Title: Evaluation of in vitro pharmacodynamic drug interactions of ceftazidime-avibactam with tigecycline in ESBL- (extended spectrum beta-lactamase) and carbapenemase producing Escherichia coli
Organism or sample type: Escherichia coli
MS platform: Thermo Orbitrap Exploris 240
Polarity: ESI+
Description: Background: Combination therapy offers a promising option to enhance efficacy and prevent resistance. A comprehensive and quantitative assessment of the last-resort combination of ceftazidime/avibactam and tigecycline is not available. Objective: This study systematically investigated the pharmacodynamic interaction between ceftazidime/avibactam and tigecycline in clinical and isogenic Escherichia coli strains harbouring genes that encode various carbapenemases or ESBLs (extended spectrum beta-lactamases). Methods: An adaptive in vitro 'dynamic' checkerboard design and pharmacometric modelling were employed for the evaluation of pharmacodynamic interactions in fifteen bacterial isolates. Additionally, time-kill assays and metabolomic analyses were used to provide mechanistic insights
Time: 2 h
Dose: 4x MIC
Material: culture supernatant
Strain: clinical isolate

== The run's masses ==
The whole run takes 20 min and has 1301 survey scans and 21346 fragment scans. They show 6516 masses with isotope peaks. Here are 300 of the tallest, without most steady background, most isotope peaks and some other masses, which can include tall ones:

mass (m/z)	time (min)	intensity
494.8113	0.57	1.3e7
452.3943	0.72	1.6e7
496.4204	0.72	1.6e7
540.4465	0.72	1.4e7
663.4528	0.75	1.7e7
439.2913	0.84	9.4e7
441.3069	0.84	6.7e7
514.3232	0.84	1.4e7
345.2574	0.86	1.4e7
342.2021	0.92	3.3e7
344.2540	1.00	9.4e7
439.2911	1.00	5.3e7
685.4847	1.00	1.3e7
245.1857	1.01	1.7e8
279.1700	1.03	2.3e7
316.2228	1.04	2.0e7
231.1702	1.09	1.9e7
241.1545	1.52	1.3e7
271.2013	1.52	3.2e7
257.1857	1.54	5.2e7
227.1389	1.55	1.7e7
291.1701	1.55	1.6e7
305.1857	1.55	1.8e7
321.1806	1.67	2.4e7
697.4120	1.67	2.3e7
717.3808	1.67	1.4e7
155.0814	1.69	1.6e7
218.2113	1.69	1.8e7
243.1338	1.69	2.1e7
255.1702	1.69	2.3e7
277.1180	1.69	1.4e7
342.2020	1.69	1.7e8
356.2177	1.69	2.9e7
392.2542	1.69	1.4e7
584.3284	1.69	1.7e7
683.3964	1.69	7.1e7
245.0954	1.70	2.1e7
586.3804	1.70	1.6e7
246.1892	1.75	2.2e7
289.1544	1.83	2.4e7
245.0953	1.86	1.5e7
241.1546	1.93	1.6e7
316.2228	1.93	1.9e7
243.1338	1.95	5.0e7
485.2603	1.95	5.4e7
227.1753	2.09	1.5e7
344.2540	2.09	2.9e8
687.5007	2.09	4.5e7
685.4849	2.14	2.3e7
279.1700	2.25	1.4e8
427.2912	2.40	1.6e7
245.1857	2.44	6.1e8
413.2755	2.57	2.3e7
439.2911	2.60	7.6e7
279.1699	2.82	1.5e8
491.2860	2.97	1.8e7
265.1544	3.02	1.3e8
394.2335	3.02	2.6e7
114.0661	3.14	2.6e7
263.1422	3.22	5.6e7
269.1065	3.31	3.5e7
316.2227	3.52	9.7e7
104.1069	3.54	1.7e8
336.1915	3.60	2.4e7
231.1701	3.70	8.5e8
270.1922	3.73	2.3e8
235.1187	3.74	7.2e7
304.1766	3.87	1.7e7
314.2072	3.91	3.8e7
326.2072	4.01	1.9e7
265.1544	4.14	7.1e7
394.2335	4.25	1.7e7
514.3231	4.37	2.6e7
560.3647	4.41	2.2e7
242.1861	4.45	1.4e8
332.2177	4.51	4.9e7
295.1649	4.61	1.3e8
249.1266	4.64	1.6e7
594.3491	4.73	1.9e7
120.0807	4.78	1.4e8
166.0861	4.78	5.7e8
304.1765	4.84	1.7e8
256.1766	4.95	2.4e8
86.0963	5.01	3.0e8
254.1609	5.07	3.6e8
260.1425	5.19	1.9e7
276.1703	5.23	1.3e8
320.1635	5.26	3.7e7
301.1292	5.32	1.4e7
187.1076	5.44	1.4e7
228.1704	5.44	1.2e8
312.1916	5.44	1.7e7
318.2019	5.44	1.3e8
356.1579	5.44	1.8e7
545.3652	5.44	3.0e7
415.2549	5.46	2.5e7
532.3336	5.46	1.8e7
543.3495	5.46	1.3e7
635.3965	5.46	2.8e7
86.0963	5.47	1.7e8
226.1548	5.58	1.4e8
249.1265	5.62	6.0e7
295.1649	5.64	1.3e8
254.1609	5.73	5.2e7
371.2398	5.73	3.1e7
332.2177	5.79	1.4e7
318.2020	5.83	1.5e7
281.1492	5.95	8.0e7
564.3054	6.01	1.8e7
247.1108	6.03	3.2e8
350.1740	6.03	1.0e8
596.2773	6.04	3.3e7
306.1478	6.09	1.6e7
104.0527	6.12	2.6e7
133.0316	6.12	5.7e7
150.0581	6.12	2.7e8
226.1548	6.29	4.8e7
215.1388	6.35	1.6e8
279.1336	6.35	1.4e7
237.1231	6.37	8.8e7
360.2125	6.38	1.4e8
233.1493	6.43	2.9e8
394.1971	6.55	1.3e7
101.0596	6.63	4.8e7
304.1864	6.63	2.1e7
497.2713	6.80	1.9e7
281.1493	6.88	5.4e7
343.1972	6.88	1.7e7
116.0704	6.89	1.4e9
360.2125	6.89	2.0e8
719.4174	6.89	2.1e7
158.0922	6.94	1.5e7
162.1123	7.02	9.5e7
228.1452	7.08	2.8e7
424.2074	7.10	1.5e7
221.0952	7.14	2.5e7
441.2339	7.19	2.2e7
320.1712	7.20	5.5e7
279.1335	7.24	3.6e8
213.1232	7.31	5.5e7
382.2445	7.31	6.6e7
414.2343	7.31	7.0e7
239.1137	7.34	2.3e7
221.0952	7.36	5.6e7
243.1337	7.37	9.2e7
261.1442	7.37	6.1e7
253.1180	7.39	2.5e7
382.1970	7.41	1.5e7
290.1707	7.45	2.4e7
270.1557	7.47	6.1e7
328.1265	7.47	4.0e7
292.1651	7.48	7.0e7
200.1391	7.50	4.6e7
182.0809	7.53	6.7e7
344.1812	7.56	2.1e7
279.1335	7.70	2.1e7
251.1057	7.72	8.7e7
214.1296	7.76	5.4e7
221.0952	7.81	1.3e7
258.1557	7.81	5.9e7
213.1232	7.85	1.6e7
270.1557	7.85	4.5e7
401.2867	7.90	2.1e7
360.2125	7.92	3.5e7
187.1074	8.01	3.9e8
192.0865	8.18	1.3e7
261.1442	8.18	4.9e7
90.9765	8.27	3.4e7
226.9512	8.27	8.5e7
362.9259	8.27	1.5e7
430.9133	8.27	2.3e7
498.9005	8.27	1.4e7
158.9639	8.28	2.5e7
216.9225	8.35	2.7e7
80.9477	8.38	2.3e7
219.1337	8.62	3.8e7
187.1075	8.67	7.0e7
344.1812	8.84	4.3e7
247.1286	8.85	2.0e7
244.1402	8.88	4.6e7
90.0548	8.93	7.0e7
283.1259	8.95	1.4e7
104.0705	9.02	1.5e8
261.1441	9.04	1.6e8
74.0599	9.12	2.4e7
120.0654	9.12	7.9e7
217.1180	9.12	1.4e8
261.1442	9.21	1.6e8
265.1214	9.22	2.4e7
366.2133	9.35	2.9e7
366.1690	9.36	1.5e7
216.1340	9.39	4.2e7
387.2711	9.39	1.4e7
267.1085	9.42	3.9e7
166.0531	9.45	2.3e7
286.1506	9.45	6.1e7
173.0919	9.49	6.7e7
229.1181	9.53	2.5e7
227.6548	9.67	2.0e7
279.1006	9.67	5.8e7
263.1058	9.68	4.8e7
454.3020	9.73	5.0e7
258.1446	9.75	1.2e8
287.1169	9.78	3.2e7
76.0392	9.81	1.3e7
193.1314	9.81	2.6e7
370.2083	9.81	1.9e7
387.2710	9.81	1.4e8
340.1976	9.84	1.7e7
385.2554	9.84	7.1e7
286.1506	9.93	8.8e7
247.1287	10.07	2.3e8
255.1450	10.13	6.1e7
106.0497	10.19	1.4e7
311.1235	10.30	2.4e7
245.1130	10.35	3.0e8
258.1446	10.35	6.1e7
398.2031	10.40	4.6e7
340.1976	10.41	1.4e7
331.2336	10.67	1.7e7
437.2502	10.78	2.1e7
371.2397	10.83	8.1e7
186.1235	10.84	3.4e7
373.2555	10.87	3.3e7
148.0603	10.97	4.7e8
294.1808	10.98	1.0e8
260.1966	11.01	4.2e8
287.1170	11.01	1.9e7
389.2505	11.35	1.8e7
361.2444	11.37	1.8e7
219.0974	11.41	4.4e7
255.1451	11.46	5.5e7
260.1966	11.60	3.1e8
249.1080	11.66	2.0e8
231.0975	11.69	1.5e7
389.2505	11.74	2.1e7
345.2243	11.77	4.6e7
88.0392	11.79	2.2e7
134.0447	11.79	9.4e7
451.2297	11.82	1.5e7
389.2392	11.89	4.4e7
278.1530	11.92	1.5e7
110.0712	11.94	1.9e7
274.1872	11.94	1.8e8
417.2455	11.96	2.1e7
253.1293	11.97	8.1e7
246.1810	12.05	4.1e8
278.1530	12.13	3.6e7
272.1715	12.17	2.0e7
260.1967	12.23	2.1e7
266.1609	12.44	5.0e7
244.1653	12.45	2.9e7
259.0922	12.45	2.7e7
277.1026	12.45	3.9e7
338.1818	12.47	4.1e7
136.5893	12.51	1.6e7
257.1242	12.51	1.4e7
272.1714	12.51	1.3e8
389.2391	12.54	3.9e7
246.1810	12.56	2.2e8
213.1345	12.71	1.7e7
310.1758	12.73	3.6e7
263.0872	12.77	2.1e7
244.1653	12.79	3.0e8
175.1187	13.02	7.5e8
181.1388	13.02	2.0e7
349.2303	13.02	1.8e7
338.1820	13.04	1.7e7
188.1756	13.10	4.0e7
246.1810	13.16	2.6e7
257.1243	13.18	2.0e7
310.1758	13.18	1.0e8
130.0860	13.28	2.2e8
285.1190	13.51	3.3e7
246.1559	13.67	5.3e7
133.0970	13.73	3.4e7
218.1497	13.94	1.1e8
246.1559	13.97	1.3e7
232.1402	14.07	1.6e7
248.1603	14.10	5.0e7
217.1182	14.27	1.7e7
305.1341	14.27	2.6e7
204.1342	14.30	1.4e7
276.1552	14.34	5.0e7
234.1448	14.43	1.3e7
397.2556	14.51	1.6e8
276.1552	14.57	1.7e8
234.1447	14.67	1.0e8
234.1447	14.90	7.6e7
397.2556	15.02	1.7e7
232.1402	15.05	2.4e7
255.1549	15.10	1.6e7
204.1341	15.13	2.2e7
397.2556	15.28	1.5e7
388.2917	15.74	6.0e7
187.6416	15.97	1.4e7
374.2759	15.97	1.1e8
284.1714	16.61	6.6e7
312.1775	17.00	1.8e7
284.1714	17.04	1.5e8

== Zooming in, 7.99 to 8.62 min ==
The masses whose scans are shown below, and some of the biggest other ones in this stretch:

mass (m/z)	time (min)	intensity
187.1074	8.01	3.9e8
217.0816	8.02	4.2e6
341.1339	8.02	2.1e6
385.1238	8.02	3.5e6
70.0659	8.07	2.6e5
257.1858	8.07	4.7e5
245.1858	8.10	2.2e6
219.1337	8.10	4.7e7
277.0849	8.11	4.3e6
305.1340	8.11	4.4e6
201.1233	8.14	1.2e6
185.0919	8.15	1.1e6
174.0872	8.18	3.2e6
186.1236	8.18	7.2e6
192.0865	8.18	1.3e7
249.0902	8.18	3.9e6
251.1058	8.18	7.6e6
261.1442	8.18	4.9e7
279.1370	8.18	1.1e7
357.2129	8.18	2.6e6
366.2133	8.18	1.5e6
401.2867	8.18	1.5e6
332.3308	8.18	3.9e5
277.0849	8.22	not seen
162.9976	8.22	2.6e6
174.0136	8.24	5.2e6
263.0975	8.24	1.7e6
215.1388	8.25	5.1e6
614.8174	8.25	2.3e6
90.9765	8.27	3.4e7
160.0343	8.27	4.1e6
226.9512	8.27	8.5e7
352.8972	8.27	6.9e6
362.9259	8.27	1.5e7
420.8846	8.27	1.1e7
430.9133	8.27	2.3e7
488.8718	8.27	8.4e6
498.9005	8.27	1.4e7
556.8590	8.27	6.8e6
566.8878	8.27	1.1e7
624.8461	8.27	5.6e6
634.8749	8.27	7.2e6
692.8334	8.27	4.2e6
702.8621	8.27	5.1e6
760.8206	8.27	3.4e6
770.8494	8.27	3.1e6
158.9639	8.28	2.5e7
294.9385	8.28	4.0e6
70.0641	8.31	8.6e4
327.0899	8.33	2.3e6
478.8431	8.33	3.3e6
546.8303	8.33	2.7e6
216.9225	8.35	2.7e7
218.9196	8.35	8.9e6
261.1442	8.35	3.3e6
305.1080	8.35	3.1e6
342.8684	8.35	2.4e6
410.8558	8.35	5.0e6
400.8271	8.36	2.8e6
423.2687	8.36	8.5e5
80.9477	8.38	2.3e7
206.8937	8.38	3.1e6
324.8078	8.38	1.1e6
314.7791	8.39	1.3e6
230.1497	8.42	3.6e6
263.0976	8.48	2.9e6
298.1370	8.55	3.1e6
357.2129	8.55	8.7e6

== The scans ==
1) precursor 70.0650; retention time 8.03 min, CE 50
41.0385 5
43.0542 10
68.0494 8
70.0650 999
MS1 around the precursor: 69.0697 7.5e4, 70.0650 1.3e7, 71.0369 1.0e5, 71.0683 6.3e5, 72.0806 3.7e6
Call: Ion formula C4H8N+; adduct and structure open. May be an in-source fragment.
Peaks: m/z 70.0650 C4H8N+ (precursor) | m/z 43.0542 C3H7+ (HCN lost) | m/z 41.0385 C3H5+ (CH3N lost)

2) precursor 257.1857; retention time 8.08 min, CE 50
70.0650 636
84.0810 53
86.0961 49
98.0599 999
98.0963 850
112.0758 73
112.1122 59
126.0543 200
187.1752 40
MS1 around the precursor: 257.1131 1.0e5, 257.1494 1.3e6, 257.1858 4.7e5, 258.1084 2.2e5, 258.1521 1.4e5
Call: Best ion formula, uncertain: C13H25N2O3+. The spectrum may be mixed.
Peaks: m/z 126.0543 C6H8NO2+ (C7H17NO lost) | m/z 112.1122 C7H14N+ (C6H11NO3 lost) | m/z 112.0758 C6H10NO+ (C7H15NO2 lost) | m/z 98.0963 C6H12N+ (C7H13NO3 lost) | m/z 98.0599 C5H8NO+ (C8H17NO2 lost) | m/z 86.0961 C5H12N+ (C8H13NO3 lost) | m/z 84.0810 C5H10N+ (C8H15NO3 lost) | m/z 70.0650 C4H8N+ (C9H17NO3 lost)

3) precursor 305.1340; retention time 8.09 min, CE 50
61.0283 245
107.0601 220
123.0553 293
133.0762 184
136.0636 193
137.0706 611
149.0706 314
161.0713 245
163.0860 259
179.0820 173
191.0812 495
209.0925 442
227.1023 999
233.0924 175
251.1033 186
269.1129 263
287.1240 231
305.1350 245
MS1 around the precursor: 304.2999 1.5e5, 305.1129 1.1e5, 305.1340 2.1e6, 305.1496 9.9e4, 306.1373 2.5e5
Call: [M+H]+ of C12H20N2O7; probably Deoxyfructosazine, OCC(O)C(O)Cc1cnc(C(O)C(O)C(O)CO)cn1 or a near isomer. Likely class: Diazines.
Peaks: m/z 305.1350 C12H21N2O7+ (precursor) | m/z 287.1240 C12H19N2O6+ (H2O lost) | m/z 269.1129 C12H17N2O5+ (2 H2O lost) | m/z 251.1033 C12H15N2O4+ (3 H2O lost) | m/z 233.0924 C12H13N2O3+ | m/z 227.1023 C10H15N2O4+ (C2H6O3 lost) | m/z 209.0925 C10H13N2O3+ | m/z 191.0812 C10H11N2O2+ | m/z 179.0820 C9H11N2O2+ | m/z 163.0860 C9H11N2O+ | m/z 161.0713 C9H9N2O+ | m/z 149.0706 C8H9N2O+ | m/z 137.0706 C7H9N2O+ (C5H12O6 lost) | m/z 136.0636 C7H8N2O+• | m/z 133.0762 C8H9N2+ | m/z 123.0553 C6H7N2O+ (C6H14O6 lost) | m/z 107.0601 C6H7N2+ (C6H14O7 lost) | m/z 61.0283 C2H5O2+
Structure candidates for C12H20N2O7 [M+H]+, most likely first: 31% Deoxyfructosazine, OCC(O)C(O)Cc1cnc(C(O)C(O)C(O)CO)cn1 | 11% OCC(O)C(O)Cc1cncc(C(O)C(O)C(O)CO)n1 | 58% not listed

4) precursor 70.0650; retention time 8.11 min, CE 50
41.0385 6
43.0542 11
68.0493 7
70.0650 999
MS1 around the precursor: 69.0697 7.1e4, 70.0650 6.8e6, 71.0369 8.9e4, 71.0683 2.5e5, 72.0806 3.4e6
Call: Ion formula C4H8N+; adduct and structure open. May be an in-source fragment.
Peaks: m/z 70.0650 C4H8N+ (precursor) | m/z 43.0542 C3H7+ (HCN lost) | m/z 41.0385 C3H5+ (CH3N lost)

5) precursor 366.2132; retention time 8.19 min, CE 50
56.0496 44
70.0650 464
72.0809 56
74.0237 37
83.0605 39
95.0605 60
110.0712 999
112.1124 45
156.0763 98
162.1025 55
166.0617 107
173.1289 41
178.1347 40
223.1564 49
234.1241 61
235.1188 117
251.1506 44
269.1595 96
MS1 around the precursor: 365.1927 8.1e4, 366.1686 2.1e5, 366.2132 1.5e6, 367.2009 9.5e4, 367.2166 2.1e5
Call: Likely formula C17H27N5O4 ([M+H]+, ion C17H28N5O4+). Likely class: Carboxylic acids and derivatives.
Peaks: m/z 251.1506 C12H19N4O2+ (C5H9NO2 lost) | m/z 235.1188 C11H15N4O2+ (C6H13NO2 lost) | m/z 234.1241 C12H16N3O2+ (C5H12N2O2 lost) | m/z 173.1289 C8H17N2O2+ (C9H11N3O2 lost) | m/z 166.0617 C7H8N3O2+ | m/z 162.1025 C9H12N3+ | m/z 156.0763 C6H10N3O2+ | m/z 112.1124 C7H14N+ | m/z 110.0712 C5H8N3+ | m/z 95.0605 C5H7N2+ | m/z 72.0809 C4H10N+ | m/z 70.0650 C4H8N+ | m/z 56.0496 C3H6N+
Structure candidates for C17H27N5O4 [M+H]+, most likely first: 29% CC(C)CC(NC(=O)C(Cc1cnc[nH]1)NC(=O)C1CCCN1)C(=O)O | 14% CCC(C)C(NC(=O)C(Cc1cnc[nH]1)NC(=O)C1CCCN1)C(=O)O | 57% not listed

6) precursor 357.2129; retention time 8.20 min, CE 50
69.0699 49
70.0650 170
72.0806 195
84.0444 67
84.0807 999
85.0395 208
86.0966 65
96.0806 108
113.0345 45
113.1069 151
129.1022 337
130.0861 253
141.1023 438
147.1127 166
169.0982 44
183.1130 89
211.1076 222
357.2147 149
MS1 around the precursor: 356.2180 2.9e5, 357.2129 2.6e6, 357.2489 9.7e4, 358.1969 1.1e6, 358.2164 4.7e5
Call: Likely formula C16H28N4O5 ([M+H]+, ion C16H29N4O5+).
Peaks: m/z 357.2147 C16H29N4O5+ (precursor) | m/z 211.1076 C10H15N2O3+ (C6H14N2O2 lost) | m/z 183.1130 C9H15N2O2+ (C7H14N2O3 lost) | m/z 147.1127 C6H15N2O2+ | m/z 141.1023 C7H13N2O+ | m/z 130.0861 C6H12NO2+ | m/z 129.1022 C6H13N2O+ | m/z 113.1069 C6H13N2+ | m/z 113.0345 C4H5N2O2+ | m/z 96.0806 C6H10N+ | m/z 86.0966 C5H12N+ | m/z 85.0395 C3H5N2O+ | m/z 84.0807 C5H10N+ | m/z 84.0444 C4H6NO+ | m/z 72.0806 C4H10N+ | m/z 70.0650 C4H8N+ | m/z 69.0699 C5H9+
Structure candidates for C16H28N4O5 [M+H]+, most likely first: 26% PyroGlu-Val-Lys, CC(C)C(NC(=O)C1CCC(=O)N1)C(=O)NC(CCCCN)C(=O)O | 74% not listed

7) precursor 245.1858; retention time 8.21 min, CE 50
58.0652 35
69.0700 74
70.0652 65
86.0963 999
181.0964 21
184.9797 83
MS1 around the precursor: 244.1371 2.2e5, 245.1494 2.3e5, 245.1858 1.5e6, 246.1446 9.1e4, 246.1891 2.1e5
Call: [M+H]+ of C12H24N2O3; a weak lead is H-Leu-Ile-OH, CCC(C)C(NC(=O)C(N)CC(C)C)C(=O)O or something close to it. Likely class: Carboxylic acids and derivatives.
Peaks: m/z 86.0963 C5H12N+ (C7H13NO3 lost) | m/z 70.0652 C4H8N+ (C8H17NO3 lost) | m/z 69.0700 C5H9+ (C7H16N2O3 lost)

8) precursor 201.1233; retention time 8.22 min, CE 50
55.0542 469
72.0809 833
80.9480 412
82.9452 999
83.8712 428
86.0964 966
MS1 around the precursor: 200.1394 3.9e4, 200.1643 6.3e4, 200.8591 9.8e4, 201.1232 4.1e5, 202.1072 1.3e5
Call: Ion formula C9H17N2O3+; adduct and structure open. This scan alone may not settle the call.
Peaks: m/z 86.0964 C5H12N+ (C4H5NO3 lost) | m/z 72.0809 C4H10N+ (C5H7NO3 lost) | m/z 55.0542 C4H7+ (C5H10N2O3 lost)

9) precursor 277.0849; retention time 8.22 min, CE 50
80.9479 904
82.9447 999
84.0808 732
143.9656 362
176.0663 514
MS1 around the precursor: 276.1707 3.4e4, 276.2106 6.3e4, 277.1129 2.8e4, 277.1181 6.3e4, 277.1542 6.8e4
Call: Ion formula C10H17N2O5S+; adduct and structure open. This scan alone may not settle the call. Some main peaks are unassigned, so the spectrum may be mixed.

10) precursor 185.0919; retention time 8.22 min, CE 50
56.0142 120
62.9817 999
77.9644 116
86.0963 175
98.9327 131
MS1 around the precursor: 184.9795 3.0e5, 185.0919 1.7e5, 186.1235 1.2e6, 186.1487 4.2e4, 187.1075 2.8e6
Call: Best ion formula, uncertain: C8H13N2O3+. The spectrum may be mixed.

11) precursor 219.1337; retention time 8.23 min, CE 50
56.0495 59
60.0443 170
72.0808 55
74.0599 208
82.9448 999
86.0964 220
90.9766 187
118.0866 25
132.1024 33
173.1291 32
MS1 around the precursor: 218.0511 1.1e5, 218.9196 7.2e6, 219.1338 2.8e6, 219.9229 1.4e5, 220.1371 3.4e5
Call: Likely formula C9H18N2O4 ([M+H]+, ion C9H19N2O4+). Some main peaks are unassigned, so the spectrum may be mixed. The spectrum may be mixed.

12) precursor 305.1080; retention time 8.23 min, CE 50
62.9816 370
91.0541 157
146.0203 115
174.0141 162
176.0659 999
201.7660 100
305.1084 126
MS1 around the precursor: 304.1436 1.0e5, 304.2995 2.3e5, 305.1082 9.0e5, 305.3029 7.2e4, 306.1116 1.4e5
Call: Mass differences fit C5H7NO3 to 176.0659. Fragments with one fitting formula: 91.0541 C7H7+. Often a marker: 91.0541 (benzyl or tropylium); isomers are possible. No formula scored well. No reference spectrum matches.

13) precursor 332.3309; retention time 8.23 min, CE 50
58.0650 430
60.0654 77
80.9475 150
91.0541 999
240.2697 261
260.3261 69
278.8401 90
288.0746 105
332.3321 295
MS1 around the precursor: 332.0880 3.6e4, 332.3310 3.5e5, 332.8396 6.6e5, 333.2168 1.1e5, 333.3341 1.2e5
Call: [M]+ of C23H42N: Benzyl-dimethyl-tetradecylammonium, CCCCCCCCCCCCCC[N+](C)(C)Cc1ccccc1, or an isomer much like it. Likely class: Benzene and substituted derivatives. This scan alone may not settle the call.
Peaks: m/z 332.3321 C23H42N+ (precursor) | m/z 91.0541 C7H7+ | m/z 58.0650 C3H8N+

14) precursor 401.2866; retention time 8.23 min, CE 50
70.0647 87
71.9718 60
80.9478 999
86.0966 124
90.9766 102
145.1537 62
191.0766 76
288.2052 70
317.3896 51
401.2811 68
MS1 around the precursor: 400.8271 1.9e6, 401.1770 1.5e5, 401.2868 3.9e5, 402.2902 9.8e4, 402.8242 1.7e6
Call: Ion formula C18H37N6O4+; adduct and structure open. This scan alone may not settle the call. Some main peaks are unassigned, so the spectrum may be mixed. The spectrum may be mixed.

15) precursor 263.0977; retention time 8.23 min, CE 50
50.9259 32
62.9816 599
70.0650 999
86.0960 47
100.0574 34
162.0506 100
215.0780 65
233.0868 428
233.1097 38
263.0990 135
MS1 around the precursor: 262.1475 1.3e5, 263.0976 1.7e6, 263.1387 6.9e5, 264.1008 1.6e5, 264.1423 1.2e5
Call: Mass differences fit CH2O to 233.0868. Fragments with one fitting formula: 70.0650 C4H8N+. Often a marker: 70.0650 (proline immonium); isomers are possible. No formula scored well. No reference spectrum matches.

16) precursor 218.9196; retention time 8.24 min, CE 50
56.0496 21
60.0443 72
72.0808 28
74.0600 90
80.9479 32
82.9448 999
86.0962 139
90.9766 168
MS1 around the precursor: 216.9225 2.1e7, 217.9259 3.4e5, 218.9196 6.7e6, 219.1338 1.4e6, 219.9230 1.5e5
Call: No formula scored well. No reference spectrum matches.

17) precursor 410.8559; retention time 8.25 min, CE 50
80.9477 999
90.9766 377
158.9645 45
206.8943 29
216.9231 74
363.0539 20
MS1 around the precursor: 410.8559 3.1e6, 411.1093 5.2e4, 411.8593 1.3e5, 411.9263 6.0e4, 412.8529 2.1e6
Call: Reads as inorganic or metal-containing ion.

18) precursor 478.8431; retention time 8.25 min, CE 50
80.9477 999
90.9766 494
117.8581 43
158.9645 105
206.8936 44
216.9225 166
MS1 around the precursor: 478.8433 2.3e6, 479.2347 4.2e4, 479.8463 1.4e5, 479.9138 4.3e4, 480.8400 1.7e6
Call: Reads as inorganic or metal-containing ion.

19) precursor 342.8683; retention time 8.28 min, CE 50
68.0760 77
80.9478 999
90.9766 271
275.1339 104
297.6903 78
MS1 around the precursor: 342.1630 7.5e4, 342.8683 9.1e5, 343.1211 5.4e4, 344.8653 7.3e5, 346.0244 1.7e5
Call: Reads as salt cluster ion (C3H3O6Cl2Na6+).

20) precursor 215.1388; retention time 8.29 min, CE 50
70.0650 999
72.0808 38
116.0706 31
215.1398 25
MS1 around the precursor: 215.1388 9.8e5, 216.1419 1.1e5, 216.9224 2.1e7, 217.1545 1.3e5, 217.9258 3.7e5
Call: [M+H]+ of C10H18N2O3; probably H-Pro-Val-OH, CC(C)C(NC(=O)C1CCCN1)C(=O)O or a near isomer. Likely class: Carboxylic acids and derivatives.
Peaks: m/z 215.1398 C10H19N2O3+ (precursor) | m/z 70.0650 C4H8N+ (C6H11NO3 lost)

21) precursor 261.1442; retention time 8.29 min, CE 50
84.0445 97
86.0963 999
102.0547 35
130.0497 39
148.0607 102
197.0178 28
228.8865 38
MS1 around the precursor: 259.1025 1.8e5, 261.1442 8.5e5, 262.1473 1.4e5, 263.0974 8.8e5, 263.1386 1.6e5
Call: [M+H]+ of C11H20N2O5; probably Leu-Glu, CC(C)CC(N)C(=O)NC(CCC(=O)O)C(=O)O or a near isomer. Likely class: Carboxylic acids and derivatives.
Peaks: m/z 148.0607 C5H10NO4+ (C6H11NO lost) | m/z 86.0963 C5H12N+ (C6H9NO5 lost) | m/z 84.0445 C4H6NO+ (C7H15NO4 lost)

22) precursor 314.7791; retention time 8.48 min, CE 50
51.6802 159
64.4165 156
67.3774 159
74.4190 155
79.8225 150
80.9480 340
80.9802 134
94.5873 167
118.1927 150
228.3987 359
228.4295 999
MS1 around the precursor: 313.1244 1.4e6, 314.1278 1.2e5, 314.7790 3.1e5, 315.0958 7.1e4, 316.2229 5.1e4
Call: Reads as inorganic or metal-containing ion. This scan alone may not settle the call.

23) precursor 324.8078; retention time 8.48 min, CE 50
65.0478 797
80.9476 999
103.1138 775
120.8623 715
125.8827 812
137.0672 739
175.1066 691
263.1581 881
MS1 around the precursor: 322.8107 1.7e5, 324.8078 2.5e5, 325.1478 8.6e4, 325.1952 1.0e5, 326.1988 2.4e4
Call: Reads as inorganic or metal-containing ion. This scan alone may not settle the call.

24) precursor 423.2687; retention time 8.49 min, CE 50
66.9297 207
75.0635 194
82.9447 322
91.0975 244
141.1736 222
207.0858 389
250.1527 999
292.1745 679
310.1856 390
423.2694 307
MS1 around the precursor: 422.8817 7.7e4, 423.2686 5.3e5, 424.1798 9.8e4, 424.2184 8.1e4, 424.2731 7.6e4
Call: Likely formula C18H36N6O4 ([M+Na]+, ion C18H36N6NaO4+). Likely class: Polypeptides. This scan alone may not settle the call.
Peaks: m/z 423.2694 C18H36N6NaO4+ (precursor) | m/z 310.1856 C12H25N5NaO3+ (C6H11NO lost) | m/z 292.1745 C12H23N5NaO2+ (C6H13NO2 lost) | m/z 250.1527 C11H21N3NaO2+ (C7H15N3O2 lost) | m/z 207.0858 C7H12N4NaO2+

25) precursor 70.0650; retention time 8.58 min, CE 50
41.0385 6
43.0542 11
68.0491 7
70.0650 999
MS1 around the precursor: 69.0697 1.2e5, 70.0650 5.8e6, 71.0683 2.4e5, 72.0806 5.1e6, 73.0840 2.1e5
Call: Ion formula C4H8N+; adduct and structure open.
Peaks: m/z 70.0650 C4H8N+ (precursor) | m/z 43.0542 C3H7+ (HCN lost) | m/z 41.0385 C3H5+ (CH3N lost)

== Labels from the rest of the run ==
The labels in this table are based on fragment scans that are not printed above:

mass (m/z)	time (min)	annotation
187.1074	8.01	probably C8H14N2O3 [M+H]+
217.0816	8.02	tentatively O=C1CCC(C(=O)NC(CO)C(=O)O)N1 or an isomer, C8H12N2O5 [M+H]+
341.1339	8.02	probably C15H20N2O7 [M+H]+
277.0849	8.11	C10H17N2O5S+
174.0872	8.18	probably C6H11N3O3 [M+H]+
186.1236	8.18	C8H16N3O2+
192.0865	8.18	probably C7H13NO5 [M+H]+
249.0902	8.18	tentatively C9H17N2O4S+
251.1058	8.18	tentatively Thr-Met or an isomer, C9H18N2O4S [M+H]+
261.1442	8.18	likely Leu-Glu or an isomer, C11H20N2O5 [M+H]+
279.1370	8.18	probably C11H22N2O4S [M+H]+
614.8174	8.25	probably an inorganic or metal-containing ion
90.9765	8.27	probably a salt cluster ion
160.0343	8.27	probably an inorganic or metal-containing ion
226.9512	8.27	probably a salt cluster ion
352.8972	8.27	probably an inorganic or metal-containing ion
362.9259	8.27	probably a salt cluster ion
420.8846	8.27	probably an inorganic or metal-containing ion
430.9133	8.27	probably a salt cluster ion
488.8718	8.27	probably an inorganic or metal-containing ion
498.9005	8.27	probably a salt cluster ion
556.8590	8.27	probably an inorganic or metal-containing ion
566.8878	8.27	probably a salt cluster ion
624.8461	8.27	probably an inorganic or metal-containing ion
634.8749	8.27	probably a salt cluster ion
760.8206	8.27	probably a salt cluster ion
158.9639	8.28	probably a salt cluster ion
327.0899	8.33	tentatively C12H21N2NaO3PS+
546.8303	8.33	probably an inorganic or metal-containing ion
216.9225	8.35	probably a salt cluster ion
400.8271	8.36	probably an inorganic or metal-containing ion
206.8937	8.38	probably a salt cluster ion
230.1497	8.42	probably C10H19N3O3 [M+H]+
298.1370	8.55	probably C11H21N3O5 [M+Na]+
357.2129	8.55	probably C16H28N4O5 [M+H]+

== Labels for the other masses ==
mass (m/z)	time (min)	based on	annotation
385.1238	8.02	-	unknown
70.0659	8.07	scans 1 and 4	C4H8N+
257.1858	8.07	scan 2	tentatively C13H25N2O3+ (the spectrum may be mixed)
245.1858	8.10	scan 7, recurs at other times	tentatively H-Leu-Ile-OH or an isomer, C12H24N2O3 [M+H]+ (perhaps background, or a peak's tail)
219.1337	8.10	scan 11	probably C9H18N2O4 [M+H]+ (the spectrum may be mixed)
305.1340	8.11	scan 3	likely Deoxyfructosazine or an isomer, C12H20N2O7 [M+H]+
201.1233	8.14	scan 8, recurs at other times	probably C9H17N2O3+ (perhaps background, or a peak's tail)
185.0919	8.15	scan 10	tentatively C8H13N2O3+ (the spectrum may be mixed)
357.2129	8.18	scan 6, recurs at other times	probably C16H28N4O5 [M+H]+ (perhaps background, or a peak's tail)
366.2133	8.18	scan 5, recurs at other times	probably C17H27N5O4 [M+H]+ (perhaps background, or a peak's tail)
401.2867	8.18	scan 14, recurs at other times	probably C18H37N6O4+ (the spectrum may be mixed) (perhaps background, or a peak's tail)
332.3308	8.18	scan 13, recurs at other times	likely Benzyl-dimethyl-tetradecylammonium or an isomer, C23H42N [M]+, usually a lab contaminant (perhaps background, or a peak's tail)
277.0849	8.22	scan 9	probably C10H17N2O5S+ (the spectrum may be mixed) (not in the survey scan, so doubtful)
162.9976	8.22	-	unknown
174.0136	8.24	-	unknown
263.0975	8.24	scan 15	unknown
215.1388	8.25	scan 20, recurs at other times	likely H-Pro-Val-OH or an isomer, C10H18N2O3 [M+H]+ (perhaps background, or a peak's tail)
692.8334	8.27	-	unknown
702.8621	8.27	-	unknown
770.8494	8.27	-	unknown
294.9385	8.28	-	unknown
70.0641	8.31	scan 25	C4H8N+
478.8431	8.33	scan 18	probably an inorganic or metal-containing ion
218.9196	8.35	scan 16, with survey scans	probably an isotope peak of 216.9225
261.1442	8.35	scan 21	likely Leu-Glu or an isomer, C11H20N2O5 [M+H]+
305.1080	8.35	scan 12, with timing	probably [M+2Na-H]+ of the molecule that gives 261.1442 (likely Leu-Glu or an isomer)
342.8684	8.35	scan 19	probably a salt cluster ion
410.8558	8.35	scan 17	probably an inorganic or metal-containing ion
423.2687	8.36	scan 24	probably C18H36N6O4 [M+Na]+
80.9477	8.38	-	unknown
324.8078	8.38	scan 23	probably an inorganic or metal-containing ion
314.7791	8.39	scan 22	probably an inorganic or metal-containing ion
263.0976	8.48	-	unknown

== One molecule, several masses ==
- At 8.35 min, 2 masses probably come from one molecule, likely Leu-Glu or an isomer (C11H20N2O5): 261.1442 [M+H]+ and 305.1080 [M+2Na-H]+.